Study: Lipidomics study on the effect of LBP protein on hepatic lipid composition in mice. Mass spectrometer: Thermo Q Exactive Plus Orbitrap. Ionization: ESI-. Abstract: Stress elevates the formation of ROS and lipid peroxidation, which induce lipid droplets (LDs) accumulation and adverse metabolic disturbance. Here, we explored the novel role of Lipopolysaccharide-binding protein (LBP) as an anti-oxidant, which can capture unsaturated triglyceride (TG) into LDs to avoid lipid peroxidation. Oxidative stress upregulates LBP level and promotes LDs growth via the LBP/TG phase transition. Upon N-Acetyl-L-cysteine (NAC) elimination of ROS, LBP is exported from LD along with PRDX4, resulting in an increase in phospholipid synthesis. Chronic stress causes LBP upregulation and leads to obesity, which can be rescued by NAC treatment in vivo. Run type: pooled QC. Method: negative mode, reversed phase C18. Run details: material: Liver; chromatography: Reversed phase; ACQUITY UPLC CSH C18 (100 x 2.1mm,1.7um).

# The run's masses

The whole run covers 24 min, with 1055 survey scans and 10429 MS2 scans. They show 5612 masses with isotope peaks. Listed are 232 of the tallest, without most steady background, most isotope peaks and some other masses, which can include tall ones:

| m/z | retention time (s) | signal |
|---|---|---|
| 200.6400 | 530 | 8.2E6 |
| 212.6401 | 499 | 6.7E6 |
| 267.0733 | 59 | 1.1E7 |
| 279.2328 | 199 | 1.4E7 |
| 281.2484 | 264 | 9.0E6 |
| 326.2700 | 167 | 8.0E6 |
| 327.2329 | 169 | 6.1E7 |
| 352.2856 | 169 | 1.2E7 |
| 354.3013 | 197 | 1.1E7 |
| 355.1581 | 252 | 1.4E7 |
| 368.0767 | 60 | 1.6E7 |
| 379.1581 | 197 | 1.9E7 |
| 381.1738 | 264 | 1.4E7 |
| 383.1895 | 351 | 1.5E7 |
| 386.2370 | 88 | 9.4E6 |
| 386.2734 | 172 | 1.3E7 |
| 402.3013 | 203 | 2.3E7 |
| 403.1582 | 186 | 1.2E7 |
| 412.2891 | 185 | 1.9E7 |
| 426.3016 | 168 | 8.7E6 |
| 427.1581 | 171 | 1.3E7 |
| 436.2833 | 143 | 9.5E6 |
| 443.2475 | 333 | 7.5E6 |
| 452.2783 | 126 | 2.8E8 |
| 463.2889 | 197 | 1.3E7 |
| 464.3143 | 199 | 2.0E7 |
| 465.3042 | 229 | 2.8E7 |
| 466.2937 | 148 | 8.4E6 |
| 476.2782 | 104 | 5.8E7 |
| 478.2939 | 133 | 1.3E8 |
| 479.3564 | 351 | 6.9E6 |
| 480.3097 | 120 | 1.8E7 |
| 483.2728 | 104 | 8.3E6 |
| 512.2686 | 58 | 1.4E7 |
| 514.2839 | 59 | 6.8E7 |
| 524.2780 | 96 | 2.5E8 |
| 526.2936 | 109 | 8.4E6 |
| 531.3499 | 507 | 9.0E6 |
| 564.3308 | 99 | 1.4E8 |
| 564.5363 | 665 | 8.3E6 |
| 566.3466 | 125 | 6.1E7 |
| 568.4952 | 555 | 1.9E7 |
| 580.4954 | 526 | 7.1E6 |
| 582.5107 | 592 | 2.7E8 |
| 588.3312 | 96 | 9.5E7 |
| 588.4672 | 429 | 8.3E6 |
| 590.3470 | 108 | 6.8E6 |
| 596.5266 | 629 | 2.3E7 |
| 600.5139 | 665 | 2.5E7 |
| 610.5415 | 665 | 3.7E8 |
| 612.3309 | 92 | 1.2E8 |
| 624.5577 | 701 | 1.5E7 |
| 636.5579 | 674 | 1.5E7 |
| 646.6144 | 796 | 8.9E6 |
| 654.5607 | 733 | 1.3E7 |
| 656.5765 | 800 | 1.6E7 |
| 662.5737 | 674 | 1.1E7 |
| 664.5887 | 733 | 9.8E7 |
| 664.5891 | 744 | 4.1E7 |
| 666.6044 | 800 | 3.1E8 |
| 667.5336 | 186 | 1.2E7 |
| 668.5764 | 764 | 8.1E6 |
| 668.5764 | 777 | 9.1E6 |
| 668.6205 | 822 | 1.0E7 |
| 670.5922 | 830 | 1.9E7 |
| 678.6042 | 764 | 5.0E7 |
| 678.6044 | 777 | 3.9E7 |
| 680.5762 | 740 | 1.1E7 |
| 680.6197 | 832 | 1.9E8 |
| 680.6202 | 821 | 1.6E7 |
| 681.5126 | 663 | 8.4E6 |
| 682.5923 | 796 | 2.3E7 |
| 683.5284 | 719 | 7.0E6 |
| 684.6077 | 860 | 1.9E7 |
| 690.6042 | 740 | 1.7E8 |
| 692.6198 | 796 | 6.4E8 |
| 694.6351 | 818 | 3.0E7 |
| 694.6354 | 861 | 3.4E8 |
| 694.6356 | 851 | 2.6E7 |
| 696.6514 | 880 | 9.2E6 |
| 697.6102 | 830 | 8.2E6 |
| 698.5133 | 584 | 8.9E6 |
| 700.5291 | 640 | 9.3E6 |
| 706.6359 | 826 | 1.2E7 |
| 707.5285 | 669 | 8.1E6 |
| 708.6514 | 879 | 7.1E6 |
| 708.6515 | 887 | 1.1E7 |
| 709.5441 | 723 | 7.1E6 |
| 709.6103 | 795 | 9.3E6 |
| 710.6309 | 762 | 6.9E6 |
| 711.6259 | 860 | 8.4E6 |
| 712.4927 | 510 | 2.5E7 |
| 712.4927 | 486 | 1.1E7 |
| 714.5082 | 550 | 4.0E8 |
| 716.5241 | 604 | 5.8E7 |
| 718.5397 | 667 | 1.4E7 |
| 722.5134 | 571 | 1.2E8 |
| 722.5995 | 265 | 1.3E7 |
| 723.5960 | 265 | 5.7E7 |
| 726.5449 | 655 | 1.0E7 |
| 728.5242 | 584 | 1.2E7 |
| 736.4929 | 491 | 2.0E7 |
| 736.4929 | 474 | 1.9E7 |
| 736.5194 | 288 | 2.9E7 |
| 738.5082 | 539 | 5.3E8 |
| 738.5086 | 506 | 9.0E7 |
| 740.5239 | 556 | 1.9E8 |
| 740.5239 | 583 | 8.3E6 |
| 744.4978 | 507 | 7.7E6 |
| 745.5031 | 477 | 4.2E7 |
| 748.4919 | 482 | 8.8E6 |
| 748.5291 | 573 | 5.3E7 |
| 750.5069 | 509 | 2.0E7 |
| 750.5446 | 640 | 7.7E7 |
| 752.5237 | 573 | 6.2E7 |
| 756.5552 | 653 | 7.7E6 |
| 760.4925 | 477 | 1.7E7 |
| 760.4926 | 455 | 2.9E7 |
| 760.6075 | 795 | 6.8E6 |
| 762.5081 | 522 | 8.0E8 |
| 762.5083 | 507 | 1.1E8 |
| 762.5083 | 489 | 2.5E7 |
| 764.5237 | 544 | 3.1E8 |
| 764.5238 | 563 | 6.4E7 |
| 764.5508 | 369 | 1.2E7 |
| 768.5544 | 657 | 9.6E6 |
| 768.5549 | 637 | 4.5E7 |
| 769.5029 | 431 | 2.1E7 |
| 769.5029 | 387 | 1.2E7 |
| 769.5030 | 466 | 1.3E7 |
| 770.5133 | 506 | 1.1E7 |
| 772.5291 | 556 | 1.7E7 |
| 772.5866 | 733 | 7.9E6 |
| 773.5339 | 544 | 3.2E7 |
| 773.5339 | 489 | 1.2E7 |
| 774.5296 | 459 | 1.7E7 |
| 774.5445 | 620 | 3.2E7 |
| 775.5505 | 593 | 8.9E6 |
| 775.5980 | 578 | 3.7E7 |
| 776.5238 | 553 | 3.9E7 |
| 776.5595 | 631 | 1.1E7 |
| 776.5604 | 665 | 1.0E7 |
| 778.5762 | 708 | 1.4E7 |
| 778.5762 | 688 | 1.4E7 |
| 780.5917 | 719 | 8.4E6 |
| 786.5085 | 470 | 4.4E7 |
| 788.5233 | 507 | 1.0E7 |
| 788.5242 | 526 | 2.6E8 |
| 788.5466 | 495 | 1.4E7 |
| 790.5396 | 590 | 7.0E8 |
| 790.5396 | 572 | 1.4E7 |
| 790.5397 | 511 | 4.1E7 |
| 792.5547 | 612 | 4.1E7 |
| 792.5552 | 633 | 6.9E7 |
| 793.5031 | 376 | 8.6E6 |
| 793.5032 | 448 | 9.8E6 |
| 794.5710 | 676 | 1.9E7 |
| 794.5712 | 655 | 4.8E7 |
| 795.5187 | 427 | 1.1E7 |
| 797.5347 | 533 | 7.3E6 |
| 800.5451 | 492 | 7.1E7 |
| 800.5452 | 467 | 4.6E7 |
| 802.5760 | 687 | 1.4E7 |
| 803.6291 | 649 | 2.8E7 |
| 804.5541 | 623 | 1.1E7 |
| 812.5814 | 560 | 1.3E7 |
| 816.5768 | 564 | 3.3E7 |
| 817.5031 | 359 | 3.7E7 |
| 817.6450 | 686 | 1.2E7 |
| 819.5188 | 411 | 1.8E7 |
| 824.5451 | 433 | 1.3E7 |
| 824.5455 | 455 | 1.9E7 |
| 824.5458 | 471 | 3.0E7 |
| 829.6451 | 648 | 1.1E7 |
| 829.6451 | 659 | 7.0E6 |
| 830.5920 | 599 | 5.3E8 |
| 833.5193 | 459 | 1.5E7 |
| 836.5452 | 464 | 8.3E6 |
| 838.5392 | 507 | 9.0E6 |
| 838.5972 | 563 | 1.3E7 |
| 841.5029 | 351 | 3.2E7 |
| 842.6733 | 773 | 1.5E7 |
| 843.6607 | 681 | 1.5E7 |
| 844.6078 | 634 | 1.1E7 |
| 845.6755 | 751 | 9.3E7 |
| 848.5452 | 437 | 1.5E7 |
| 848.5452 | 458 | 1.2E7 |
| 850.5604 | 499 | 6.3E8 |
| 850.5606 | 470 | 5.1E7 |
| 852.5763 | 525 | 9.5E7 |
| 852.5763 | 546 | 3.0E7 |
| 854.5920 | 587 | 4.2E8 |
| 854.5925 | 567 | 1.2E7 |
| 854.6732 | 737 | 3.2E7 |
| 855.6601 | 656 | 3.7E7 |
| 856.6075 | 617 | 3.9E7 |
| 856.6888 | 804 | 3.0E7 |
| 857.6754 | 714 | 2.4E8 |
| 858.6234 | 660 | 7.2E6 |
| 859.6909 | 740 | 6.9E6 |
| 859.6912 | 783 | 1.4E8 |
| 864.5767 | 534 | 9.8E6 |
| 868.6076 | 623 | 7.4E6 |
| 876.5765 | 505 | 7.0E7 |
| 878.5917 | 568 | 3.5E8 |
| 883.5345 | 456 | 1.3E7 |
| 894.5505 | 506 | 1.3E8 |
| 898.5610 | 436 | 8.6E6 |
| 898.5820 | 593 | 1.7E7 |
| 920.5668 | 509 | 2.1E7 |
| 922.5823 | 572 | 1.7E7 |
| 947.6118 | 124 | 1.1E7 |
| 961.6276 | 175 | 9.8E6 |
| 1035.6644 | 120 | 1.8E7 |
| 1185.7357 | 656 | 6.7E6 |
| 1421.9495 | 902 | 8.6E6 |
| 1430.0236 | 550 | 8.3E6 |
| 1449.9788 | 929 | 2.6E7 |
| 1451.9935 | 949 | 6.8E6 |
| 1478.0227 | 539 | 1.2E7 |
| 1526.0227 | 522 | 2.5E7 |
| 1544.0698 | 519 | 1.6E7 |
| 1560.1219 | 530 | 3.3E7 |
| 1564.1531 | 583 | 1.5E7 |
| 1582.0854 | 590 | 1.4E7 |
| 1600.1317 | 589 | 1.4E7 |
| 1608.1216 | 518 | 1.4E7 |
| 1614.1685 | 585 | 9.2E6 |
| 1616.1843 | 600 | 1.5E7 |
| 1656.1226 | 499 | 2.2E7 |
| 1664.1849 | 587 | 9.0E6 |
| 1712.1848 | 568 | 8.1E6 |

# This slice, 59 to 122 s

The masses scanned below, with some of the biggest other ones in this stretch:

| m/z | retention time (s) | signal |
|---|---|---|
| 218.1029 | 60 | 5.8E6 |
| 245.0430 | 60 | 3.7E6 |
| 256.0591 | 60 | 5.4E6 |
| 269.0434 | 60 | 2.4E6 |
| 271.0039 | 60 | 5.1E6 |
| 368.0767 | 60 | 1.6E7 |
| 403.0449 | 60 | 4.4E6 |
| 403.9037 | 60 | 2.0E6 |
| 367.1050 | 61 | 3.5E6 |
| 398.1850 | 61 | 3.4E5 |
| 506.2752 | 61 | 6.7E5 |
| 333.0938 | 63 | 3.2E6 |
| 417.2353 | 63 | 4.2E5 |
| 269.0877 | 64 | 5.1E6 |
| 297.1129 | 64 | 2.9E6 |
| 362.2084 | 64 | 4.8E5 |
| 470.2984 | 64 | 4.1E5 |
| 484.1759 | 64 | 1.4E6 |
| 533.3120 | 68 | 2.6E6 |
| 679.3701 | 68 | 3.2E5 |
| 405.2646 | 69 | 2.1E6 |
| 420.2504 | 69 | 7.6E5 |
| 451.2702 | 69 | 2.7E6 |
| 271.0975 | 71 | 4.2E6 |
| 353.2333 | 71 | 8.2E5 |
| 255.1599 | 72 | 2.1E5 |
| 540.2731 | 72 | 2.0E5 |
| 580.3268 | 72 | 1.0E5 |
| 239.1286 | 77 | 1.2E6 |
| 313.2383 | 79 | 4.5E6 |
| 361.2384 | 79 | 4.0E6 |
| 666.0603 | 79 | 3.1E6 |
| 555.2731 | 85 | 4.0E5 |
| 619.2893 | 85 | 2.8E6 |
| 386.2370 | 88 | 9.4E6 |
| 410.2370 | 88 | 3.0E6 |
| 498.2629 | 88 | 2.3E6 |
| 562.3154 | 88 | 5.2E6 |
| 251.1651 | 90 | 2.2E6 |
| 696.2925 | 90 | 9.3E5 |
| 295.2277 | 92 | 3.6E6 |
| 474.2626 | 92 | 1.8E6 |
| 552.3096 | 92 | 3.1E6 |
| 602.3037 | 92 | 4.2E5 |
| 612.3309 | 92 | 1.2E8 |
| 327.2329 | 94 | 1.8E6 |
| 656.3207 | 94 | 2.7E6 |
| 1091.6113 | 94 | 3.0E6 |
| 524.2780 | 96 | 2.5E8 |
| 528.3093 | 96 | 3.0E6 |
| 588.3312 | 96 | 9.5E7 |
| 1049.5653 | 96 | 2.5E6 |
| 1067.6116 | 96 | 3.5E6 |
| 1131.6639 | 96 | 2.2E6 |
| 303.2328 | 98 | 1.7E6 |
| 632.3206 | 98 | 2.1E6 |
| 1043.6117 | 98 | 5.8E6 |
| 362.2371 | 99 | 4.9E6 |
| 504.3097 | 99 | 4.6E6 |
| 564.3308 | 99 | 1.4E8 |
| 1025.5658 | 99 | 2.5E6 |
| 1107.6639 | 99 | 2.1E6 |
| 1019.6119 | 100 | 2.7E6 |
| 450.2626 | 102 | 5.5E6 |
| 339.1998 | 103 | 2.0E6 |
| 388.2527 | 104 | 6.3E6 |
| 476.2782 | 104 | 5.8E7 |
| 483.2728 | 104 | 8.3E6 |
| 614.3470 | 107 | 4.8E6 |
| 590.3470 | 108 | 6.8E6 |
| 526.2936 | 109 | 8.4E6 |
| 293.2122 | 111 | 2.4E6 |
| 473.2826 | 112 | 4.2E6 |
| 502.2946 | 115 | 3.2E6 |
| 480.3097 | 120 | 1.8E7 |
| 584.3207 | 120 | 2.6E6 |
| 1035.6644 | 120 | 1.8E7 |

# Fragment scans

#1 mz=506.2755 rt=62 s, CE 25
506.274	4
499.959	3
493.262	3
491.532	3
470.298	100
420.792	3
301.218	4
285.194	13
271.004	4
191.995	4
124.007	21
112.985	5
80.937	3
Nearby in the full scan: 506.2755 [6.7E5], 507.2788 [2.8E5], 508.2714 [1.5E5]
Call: Likely formula C22H41N5O6 ([M+Cl]-, ion C22H41ClN5O6-). Class: Polypeptides. This ion alone may not settle the call.
Peak assignments: 506.274 C22H41ClN5O6- (precursor); 470.298 C22H40N5O6- (loss of HCl); 285.194 C13H25N4O3-

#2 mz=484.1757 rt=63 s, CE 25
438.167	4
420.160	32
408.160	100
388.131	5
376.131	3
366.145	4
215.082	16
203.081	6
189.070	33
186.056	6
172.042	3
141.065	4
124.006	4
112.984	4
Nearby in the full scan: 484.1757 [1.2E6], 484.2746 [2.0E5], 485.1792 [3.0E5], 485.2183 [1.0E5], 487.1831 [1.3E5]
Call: Ion formula C21H30N3O8S-; adduct and structure open. Class: Polypeptides.
Peak assignments: 420.160 C20H26N3O5S- (loss of CH2O2 + H2O); 408.160 C19H26N3O5S- (loss of C2H4O3); 215.082 C12H11N2O2-; 189.070 C7H13N2O2S-

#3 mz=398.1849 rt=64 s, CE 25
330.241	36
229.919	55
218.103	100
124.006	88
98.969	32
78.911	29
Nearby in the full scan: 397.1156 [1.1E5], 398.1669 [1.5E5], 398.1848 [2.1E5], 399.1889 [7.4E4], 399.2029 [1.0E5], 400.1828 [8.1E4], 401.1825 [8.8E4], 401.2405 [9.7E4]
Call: Best ion formula, uncertain: C19H29ClN3O4-. This ion alone may not settle the call. Some main peaks are unassigned, so the spectrum may be mixed.

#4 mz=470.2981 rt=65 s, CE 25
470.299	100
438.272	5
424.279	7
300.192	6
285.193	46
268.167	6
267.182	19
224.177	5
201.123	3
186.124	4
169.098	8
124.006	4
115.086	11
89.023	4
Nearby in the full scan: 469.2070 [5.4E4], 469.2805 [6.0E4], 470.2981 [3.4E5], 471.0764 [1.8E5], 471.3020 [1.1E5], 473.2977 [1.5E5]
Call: Likely formula C22H41N5O6 ([M-H]-, ion C22H40N5O6-). Class: Polypeptides.
Peak assignments: 470.299 C22H40N5O6- (precursor); 438.272 C21H36N5O5- (loss of CH4O); 300.192 C14H26N3O4-; 285.193 C13H25N4O3-; 268.167 C13H22N3O3-; 267.182 C13H23N4O2-; 224.177 C12H22N3O-; 201.123 C9H17N2O3-; 186.124 C8H16N3O2-; 169.098 C8H13N2O2-

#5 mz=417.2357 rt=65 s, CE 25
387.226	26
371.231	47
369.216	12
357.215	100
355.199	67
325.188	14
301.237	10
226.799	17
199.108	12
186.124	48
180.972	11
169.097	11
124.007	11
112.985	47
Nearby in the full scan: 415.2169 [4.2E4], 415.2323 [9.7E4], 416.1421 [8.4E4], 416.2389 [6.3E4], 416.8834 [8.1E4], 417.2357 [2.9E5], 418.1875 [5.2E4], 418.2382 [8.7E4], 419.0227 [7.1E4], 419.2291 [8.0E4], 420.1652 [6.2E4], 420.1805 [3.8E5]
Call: Best ion formula, uncertain: C18H33N4O7-.
Peak assignments: 357.215 C16H29N4O5- (loss of C2H4O2); 355.199 C16H27N4O5- (loss of C2H6O2); 325.188 C15H25N4O4- (loss of C3H8O3); 199.108 C9H15N2O3-; 186.124 C8H16N3O2-; 169.097 C8H13N2O2-

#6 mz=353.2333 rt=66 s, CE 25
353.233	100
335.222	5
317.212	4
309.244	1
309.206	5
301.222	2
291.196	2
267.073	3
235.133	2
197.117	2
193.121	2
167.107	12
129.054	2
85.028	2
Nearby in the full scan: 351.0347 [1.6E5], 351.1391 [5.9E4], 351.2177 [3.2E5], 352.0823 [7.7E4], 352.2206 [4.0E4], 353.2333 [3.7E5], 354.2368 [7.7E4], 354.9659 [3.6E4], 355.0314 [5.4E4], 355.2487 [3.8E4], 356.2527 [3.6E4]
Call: Likely formula C20H34O5 ([M-H]-, ion C20H33O5-).
Peak assignments: 353.233 C20H33O5- (precursor); 335.222 C20H31O4- (loss of H2O); 317.212 C20H29O3- (loss of 2 H2O); 309.244 C19H33O3- (loss of CO2); 309.206 C18H29O4- (loss of C2H4O); 291.196 C18H27O3- (loss of C2H6O2); 235.133 C14H19O3-; 197.117 C11H17O3-; 167.107 C10H15O2-
Possible structures for C20H34O5 [M-H]- (probability): dinoprost, CCCCCC(O)C=CC1C(O)CC(O)C1CC=CCCCC(=O)O: 12%; 6-beta-Prostaglandin I1, CCCCCC(O)C=CC1C(O)CC2OC(CCCCC(=O)O)CC21: 8%; other: 80%

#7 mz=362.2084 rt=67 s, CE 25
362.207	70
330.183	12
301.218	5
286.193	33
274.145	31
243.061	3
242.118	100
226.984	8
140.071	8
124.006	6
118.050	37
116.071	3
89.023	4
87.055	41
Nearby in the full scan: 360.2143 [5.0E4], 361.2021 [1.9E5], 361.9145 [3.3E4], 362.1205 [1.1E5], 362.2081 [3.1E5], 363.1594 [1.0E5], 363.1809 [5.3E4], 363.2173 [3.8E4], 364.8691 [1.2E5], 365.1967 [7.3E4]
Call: Likely formula C19H29N3O4 ([M-H]-, ion C19H28N3O4-). Class: Polypeptides.
Peak assignments: 362.207 C19H28N3O4- (precursor); 330.183 C18H24N3O3- (loss of CH4O); 286.193 C17H24N3O- (loss of C2H4O3); 274.145 C16H20NO3- (loss of C3H8N2O); 242.118 C15H16NO2-; 140.071 C7H10NO2-
Possible structures for C19H29N3O4 [M-H]- (probability): COC(=O)C(CC(C)C)NC(=O)C(Cc1ccccc1)NC(=O)C(C)N (in silico): 13%; CCC(C)C(NC(=O)C(Cc1ccccc1)NC(=O)C(C)N)C(=O)OC (in silico): 3%; other: 84%

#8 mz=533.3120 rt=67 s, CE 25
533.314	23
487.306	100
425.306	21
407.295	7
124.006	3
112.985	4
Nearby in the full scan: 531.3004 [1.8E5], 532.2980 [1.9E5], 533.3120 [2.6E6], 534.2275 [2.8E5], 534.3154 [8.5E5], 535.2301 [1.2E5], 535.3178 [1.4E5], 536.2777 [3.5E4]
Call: Ion formula C30H45O8-; adduct and structure open.
Peak assignments: 533.314 C30H45O8- (precursor); 487.306 C29H43O6- (loss of CH2O2); 425.306 C28H41O3-; 407.295 C28H39O2-

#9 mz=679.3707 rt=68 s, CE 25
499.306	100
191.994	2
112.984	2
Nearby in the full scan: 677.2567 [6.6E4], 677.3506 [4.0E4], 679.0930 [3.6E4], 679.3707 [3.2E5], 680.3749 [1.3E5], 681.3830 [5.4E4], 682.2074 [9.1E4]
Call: Ion formula C36H55O12-; adduct and structure open.
Peak assignments: 499.306 C30H43O6-

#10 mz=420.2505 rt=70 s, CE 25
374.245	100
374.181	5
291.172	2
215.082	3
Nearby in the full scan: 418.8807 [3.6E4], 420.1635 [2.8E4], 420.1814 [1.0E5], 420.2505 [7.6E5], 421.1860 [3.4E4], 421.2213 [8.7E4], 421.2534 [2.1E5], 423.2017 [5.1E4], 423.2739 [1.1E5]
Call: Best ion formula, uncertain: C22H34N3O5-.
Peak assignments: 374.245 C21H32N3O3- (loss of CH2O2)

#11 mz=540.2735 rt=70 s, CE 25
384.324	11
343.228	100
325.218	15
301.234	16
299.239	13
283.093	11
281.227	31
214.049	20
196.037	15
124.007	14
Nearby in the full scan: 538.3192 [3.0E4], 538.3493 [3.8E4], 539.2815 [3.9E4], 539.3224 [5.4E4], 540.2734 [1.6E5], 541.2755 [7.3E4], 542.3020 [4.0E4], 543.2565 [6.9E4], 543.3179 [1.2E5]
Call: [M-H]- of LPE 22:6;O, C27H44NO8P.
Peak assignments: 343.228 C22H31O3-; 299.239 C21H31O-; 281.227 C21H29-; 214.049 C5H13NO6P-; 196.037 C5H11NO5P-

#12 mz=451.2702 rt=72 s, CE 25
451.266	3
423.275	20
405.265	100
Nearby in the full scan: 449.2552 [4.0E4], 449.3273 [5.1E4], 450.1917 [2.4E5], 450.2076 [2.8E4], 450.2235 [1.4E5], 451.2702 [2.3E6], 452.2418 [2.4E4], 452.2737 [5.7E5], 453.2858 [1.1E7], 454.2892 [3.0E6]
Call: Ion formula C25H39O7-; adduct and structure open. Class: Steroids and steroid derivatives.
Peak assignments: 451.266 C25H39O7- (precursor); 423.275 C24H39O6- (loss of CO); 405.265 C24H37O5- (loss of CH2O2)

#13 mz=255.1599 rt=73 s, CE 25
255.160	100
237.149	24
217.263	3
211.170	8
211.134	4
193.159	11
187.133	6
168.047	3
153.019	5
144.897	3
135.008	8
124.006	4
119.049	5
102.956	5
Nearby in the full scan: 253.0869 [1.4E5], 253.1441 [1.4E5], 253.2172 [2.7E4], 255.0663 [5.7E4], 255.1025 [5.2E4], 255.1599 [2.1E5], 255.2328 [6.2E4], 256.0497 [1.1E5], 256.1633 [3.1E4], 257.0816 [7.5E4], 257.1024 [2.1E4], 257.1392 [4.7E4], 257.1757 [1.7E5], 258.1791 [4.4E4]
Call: Best ion formula, uncertain: C14H23O4-.
Peak assignments: 255.160 C14H23O4- (precursor); 237.149 C14H21O3- (loss of H2O); 211.170 C13H23O2- (loss of CO2); 211.134 C12H19O3- (loss of C2H4O); 193.159 C13H21O- (loss of CH2O3); 187.133 C10H19O3- (loss of C4H4O)

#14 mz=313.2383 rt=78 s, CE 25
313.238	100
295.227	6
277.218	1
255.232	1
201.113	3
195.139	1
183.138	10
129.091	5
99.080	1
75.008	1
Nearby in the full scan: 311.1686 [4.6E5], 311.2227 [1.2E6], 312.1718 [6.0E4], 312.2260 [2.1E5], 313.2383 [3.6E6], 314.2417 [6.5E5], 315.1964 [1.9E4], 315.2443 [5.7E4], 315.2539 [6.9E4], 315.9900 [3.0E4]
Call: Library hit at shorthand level: FA 18:1;O2 | C18H34O4 | [M-H]-. Compound class: fatty acid.
Peak assignments: 313.238 C18H33O4- (precursor); 295.227 C18H31O3- (loss of H2O); 277.218 C18H29O2- (loss of 2 H2O); 195.139 C12H19O2-; 183.138 C11H19O2-; 129.091 C7H13O2-

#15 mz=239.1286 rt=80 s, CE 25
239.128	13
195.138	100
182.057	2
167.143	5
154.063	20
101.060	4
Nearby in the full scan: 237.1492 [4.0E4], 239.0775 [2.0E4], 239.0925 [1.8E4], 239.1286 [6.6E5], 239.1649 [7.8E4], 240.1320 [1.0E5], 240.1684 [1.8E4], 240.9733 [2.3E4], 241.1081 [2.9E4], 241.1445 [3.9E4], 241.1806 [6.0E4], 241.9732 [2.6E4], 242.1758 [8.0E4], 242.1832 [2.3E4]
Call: Likely formula C13H20O4 ([M-H]-, ion C13H19O4-).
Peak assignments: 239.128 C13H19O4- (precursor); 195.138 C12H19O2- (loss of CO2); 167.143 C11H19O- (loss of C2O3); 154.063 C8H10O3-•
Possible structures for C13H20O4 [M-H]- (probability): CC(C)CC(=O)C1=C(O)C(CC(C)C)OC1=O: 7%; CC(C)(C)C(=O)C1(O)OC(=O)C=C1C(C)(C)C (in silico): 7%; other: 86%

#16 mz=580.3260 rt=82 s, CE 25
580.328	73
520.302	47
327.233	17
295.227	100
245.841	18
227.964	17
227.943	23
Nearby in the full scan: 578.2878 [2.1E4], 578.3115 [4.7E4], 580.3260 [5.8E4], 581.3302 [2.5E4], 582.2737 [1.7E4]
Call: Best ion formula, uncertain: C27H51NO10P-.
Peak assignments: 580.328 C27H51NO10P- (precursor); 295.227 C18H31O3-

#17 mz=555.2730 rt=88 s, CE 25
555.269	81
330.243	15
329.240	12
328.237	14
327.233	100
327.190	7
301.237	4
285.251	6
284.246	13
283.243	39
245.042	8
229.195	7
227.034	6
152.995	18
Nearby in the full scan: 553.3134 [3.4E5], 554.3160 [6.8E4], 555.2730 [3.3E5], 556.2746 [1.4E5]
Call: Fragments are those of a lysophosphatidylglycerol. Mass fits LPG 22:6, C28H45O9P, as [M-H]-.
Peak assignments: 555.269 C28H44O9P- (precursor); 327.233 C22H31O2-; 283.243 C21H31-; 229.195 C17H25-; 152.995 C3H6O5P-

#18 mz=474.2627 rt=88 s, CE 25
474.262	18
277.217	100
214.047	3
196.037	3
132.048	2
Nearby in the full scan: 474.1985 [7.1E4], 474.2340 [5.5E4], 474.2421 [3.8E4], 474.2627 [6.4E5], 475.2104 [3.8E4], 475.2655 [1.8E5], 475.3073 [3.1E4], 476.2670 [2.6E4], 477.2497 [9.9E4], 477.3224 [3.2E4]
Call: Lipid: LPE 18:3 (C23H42NO7P, [M-H]-).
Peak assignments: 474.262 C23H41NO7P- (precursor); 277.217 C18H29O2-

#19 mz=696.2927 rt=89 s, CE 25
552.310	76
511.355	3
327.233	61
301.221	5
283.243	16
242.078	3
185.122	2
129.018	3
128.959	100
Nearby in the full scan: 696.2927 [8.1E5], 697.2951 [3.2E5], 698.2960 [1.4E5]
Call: Ion C33H43FN9O3S2-; neutral C33H44FN9O3S2, RDBE 16; structure open.
Peak assignments: 301.221 C17H33O2S-; 128.959 C3HN2S2-

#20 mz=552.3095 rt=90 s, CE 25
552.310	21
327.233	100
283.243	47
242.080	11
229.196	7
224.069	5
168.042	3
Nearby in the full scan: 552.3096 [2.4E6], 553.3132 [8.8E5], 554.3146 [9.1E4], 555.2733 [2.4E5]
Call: Ion formula C29H47NO7P-; adduct and structure open. Class: Glycerophospholipids.
Peak assignments: 552.310 C29H47NO7P- (precursor); 327.233 C22H31O2-; 283.243 C21H31-; 242.080 C7H17NO6P-; 229.196 C17H25-; 224.069 C7H15NO5P-

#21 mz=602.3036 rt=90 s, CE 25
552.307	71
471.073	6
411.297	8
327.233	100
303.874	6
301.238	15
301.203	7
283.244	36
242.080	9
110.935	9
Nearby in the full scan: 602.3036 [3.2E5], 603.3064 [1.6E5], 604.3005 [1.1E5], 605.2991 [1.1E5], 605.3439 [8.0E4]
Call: Tentatively the lipid LPC 22:6 (C30H50NO7P, [M+Cl]-).
Peak assignments: 327.233 C22H31O2-; 301.238 C17H33O4-; 283.244 C21H31-

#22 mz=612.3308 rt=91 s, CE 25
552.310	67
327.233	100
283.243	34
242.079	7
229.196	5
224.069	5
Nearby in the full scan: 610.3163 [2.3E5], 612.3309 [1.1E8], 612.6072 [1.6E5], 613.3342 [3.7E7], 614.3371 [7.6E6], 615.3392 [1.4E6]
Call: Appears at about the same time as scan 21, and the two masses fit one molecule, C30H50NO7P, as [M+Cl]- there and [M+HCOO]- here. Lipid: LPC 22:6 (C30H50NO7P, [M+HCOO]-).
Peak assignments: 552.310 C29H47NO7P- (loss of C2H4O2); 327.233 C22H31O2-; 283.243 C21H31-; 242.079 C7H17NO6P-; 229.196 C17H25-; 224.069 C7H15NO5P-

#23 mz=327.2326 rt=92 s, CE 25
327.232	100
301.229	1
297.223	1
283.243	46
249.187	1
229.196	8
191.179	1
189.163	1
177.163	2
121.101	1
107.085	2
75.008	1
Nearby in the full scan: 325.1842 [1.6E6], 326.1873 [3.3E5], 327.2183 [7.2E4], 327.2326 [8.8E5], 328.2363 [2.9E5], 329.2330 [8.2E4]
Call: Elutes with scan 22, whose fragments include this mass, so it may be a piece formed before the scan. From this scan alone: Ion formula C22H31O2-; adduct and structure open. Class: Fatty Acyls. May be an in-source fragment.
Peak assignments: 327.232 C22H31O2- (precursor); 283.243 C21H31- (loss of CO2); 229.196 C17H25- (loss of C5H6O2)

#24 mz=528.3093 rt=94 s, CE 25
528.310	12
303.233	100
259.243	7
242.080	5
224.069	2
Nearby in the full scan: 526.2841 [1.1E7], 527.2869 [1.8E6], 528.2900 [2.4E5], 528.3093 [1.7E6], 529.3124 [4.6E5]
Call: Likely formula C27H48NO7P ([M-H]-, ion C27H47NO7P-). Class: Glycerophospholipids.
Peak assignments: 528.310 C27H47NO7P- (precursor); 303.233 C20H31O2-; 259.243 C19H31-; 242.080 C7H17NO6P-

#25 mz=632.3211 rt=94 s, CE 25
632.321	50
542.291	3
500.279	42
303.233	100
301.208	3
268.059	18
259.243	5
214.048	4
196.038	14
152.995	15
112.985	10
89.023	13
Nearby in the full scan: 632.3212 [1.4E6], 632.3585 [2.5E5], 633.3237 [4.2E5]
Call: Ion formula C30H51NO11P-; adduct and structure open. This ion alone may not settle the call.
Peak assignments: 632.321 C30H51NO11P- (precursor); 500.279 C25H43NO7P-; 303.233 C20H31O2-; 268.059 C8H15NO7P-; 259.243 C19H31-; 196.038 C5H11NO5P-; 152.995 C3H6O5P-

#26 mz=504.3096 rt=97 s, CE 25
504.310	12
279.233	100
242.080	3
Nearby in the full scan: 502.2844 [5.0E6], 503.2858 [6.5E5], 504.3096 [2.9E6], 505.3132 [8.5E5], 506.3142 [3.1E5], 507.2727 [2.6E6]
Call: Likely formula C25H48NO7P ([M-H]-, ion C25H47NO7P-). Class: Glycerophospholipids.
Peak assignments: 504.310 C25H47NO7P- (precursor); 279.233 C18H31O2-
Possible structures for C25H48NO7P [M-H]- (probability): CCCCCC=CCC=CCCCCCCCC(=O)OCC(O)COP(=O)(O)OCCN(C)C (in silico): 13%; CCCCCC=CCC=CCCCCCCCC(=O)OC(CO)COP(=O)(O)OCCN(C)C: 13%; other: 74%

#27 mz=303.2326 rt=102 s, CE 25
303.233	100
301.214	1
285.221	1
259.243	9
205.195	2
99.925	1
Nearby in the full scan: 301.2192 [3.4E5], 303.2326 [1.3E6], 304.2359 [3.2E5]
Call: Comes out with scan 24, which has this ion among its fragments, so it may be a piece formed before the scan. From this scan alone: [M-H]- of FA 20:4, C20H32O2.
Peak assignments: 303.233 C20H31O2- (precursor); 259.243 C19H31- (loss of CO2); 205.195 C15H25- (loss of C5H6O2)

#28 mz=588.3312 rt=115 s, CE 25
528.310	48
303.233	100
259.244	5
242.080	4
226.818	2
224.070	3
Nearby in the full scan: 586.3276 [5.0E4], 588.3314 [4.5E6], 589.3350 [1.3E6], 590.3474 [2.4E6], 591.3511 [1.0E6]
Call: Lipid: LPC 20:4 (C28H50NO7P, [M+HCOO]-).
Peak assignments: 528.310 C27H47NO7P- (loss of C2H4O2); 303.233 C20H31O2-; 259.244 C19H31-

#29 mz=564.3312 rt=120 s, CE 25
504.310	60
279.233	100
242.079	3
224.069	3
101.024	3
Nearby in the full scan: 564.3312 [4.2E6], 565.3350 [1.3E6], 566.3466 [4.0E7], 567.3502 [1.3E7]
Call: Level 3: LPC 18:2 | C26H50NO7P | [M+HCOO]-.
Peak assignments: 504.310 C25H47NO7P- (loss of C2H4O2); 279.233 C18H31O2-

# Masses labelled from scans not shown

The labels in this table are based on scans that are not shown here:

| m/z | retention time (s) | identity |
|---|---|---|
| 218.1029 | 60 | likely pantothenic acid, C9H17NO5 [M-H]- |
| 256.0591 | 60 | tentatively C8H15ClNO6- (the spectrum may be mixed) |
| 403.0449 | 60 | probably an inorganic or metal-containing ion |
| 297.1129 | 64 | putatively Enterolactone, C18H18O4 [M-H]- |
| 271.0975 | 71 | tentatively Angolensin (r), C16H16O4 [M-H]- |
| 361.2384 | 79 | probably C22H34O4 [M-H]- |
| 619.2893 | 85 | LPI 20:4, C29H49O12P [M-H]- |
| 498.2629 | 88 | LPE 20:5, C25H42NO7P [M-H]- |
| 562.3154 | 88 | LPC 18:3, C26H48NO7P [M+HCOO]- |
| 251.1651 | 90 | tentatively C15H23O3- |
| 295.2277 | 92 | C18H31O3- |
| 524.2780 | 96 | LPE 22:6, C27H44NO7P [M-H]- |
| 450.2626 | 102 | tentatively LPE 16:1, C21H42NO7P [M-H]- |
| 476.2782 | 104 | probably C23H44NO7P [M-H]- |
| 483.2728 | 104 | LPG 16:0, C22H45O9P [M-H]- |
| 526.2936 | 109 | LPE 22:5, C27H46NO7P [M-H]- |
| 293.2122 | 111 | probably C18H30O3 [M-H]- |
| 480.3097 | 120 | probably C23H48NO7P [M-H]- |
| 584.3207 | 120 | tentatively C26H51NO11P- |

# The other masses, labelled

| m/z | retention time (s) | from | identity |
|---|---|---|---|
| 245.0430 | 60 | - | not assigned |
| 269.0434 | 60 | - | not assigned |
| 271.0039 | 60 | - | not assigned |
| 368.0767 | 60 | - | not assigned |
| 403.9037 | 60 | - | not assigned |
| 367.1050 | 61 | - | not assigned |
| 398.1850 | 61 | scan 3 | tentatively C19H29ClN3O4- (the spectrum may be mixed) |
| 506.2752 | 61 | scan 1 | probably C22H41N5O6 [M+Cl]- |
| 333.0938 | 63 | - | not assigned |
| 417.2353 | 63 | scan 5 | tentatively C18H33N4O7- |
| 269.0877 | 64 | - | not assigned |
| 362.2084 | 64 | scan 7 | probably C19H29N3O4 [M-H]- |
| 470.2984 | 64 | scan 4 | probably C22H41N5O6 [M-H]- |
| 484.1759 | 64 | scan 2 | C21H30N3O8S- |
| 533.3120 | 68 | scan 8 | C30H45O8- |
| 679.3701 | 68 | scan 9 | C36H55O12- |
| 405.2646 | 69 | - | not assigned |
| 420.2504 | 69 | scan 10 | tentatively C22H34N3O5- |
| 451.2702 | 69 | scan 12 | C25H39O7- |
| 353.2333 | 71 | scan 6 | probably C20H34O5 [M-H]- |
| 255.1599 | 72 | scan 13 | tentatively C14H23O4- |
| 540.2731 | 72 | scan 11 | LPE 22:6;O, C27H44NO8P [M-H]- |
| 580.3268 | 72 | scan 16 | tentatively C27H51NO10P- |
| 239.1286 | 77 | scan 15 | probably C13H20O4 [M-H]- |
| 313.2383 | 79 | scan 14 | putatively FA 18:1;O2, C18H34O4 [M-H]- |
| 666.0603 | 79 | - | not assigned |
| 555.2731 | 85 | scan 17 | LPG 22:6, C28H45O9P [M-H]- |
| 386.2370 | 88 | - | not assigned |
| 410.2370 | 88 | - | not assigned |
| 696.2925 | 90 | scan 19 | C33H43FN9O3S2- |
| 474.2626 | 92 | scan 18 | LPE 18:3, C23H42NO7P [M-H]- |
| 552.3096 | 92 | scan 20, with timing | C29H47NO7P-, probably an in-source fragment of the molecule that gives 612.3309 (LPC 22:6) |
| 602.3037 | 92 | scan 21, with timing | probably [M+Cl]- of the molecule that gives 612.3309 (LPC 22:6) |
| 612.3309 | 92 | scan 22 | LPC 22:6, C30H50NO7P [M+HCOO]- |
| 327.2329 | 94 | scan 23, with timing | C22H31O2-, probably an in-source fragment of the molecule that gives 612.3309 (LPC 22:6) |
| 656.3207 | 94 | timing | probably [M+HCOO+HCOONa]- of the molecule that gives 588.3312 (LPC 20:4) |
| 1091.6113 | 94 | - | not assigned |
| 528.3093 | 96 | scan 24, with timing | C27H47NO7P-, probably an in-source fragment of the molecule that gives 588.3312 (LPC 20:4) |
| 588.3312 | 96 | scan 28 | LPC 20:4, C28H50NO7P [M+HCOO]- |
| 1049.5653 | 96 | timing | probably [2M-H]- of the molecule that gives 524.2780 (LPE 22:6) |
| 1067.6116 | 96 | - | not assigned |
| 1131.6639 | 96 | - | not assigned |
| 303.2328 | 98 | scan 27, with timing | FA 20:4, C20H32O2 [M-H]-, though it may just be an in-source fragment of the molecule that gives 588.3312 (LPC 20:4) |
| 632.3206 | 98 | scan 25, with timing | probably C30H51NO11P-, though it may just be [M+HCOO+HCOONa]- of the molecule that gives 564.3308 (LPC 18:2) |
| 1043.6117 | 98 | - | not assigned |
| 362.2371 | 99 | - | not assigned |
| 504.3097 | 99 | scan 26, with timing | C25H47NO7P-, probably an in-source fragment of the molecule that gives 564.3308 (LPC 18:2) |
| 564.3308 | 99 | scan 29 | LPC 18:2, C26H50NO7P [M+HCOO]- |
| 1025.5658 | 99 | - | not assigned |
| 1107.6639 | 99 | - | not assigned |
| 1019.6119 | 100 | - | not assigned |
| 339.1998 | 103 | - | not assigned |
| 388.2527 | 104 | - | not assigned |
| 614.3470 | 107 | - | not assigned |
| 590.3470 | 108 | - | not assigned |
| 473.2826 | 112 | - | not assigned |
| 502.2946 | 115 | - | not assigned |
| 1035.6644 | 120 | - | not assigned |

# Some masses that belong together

- At 92 s, 4 masses probably come from one molecule, LPC 22:6 (C30H50NO7P): 612.3309 [M+HCOO]-, 602.3037 [M+Cl]-, 327.2329 fragment and 552.3096 fragment.
- At 96 s, 3 masses probably come from one molecule, LPC 20:4 (C28H50NO7P): 588.3312 [M+HCOO]-, 656.3207 [M+HCOO+HCOONa]- and 528.3093 fragment.
- At 96 s, 2 masses probably come from one molecule, LPE 22:6 (C27H44NO7P): 524.2780 [M-H]- and 1049.5653 [2M-H]-.
- At 99 s, 2 masses probably come from one molecule, LPC 18:2 (C26H50NO7P): 564.3308 [M+HCOO]- and 504.3097 fragment.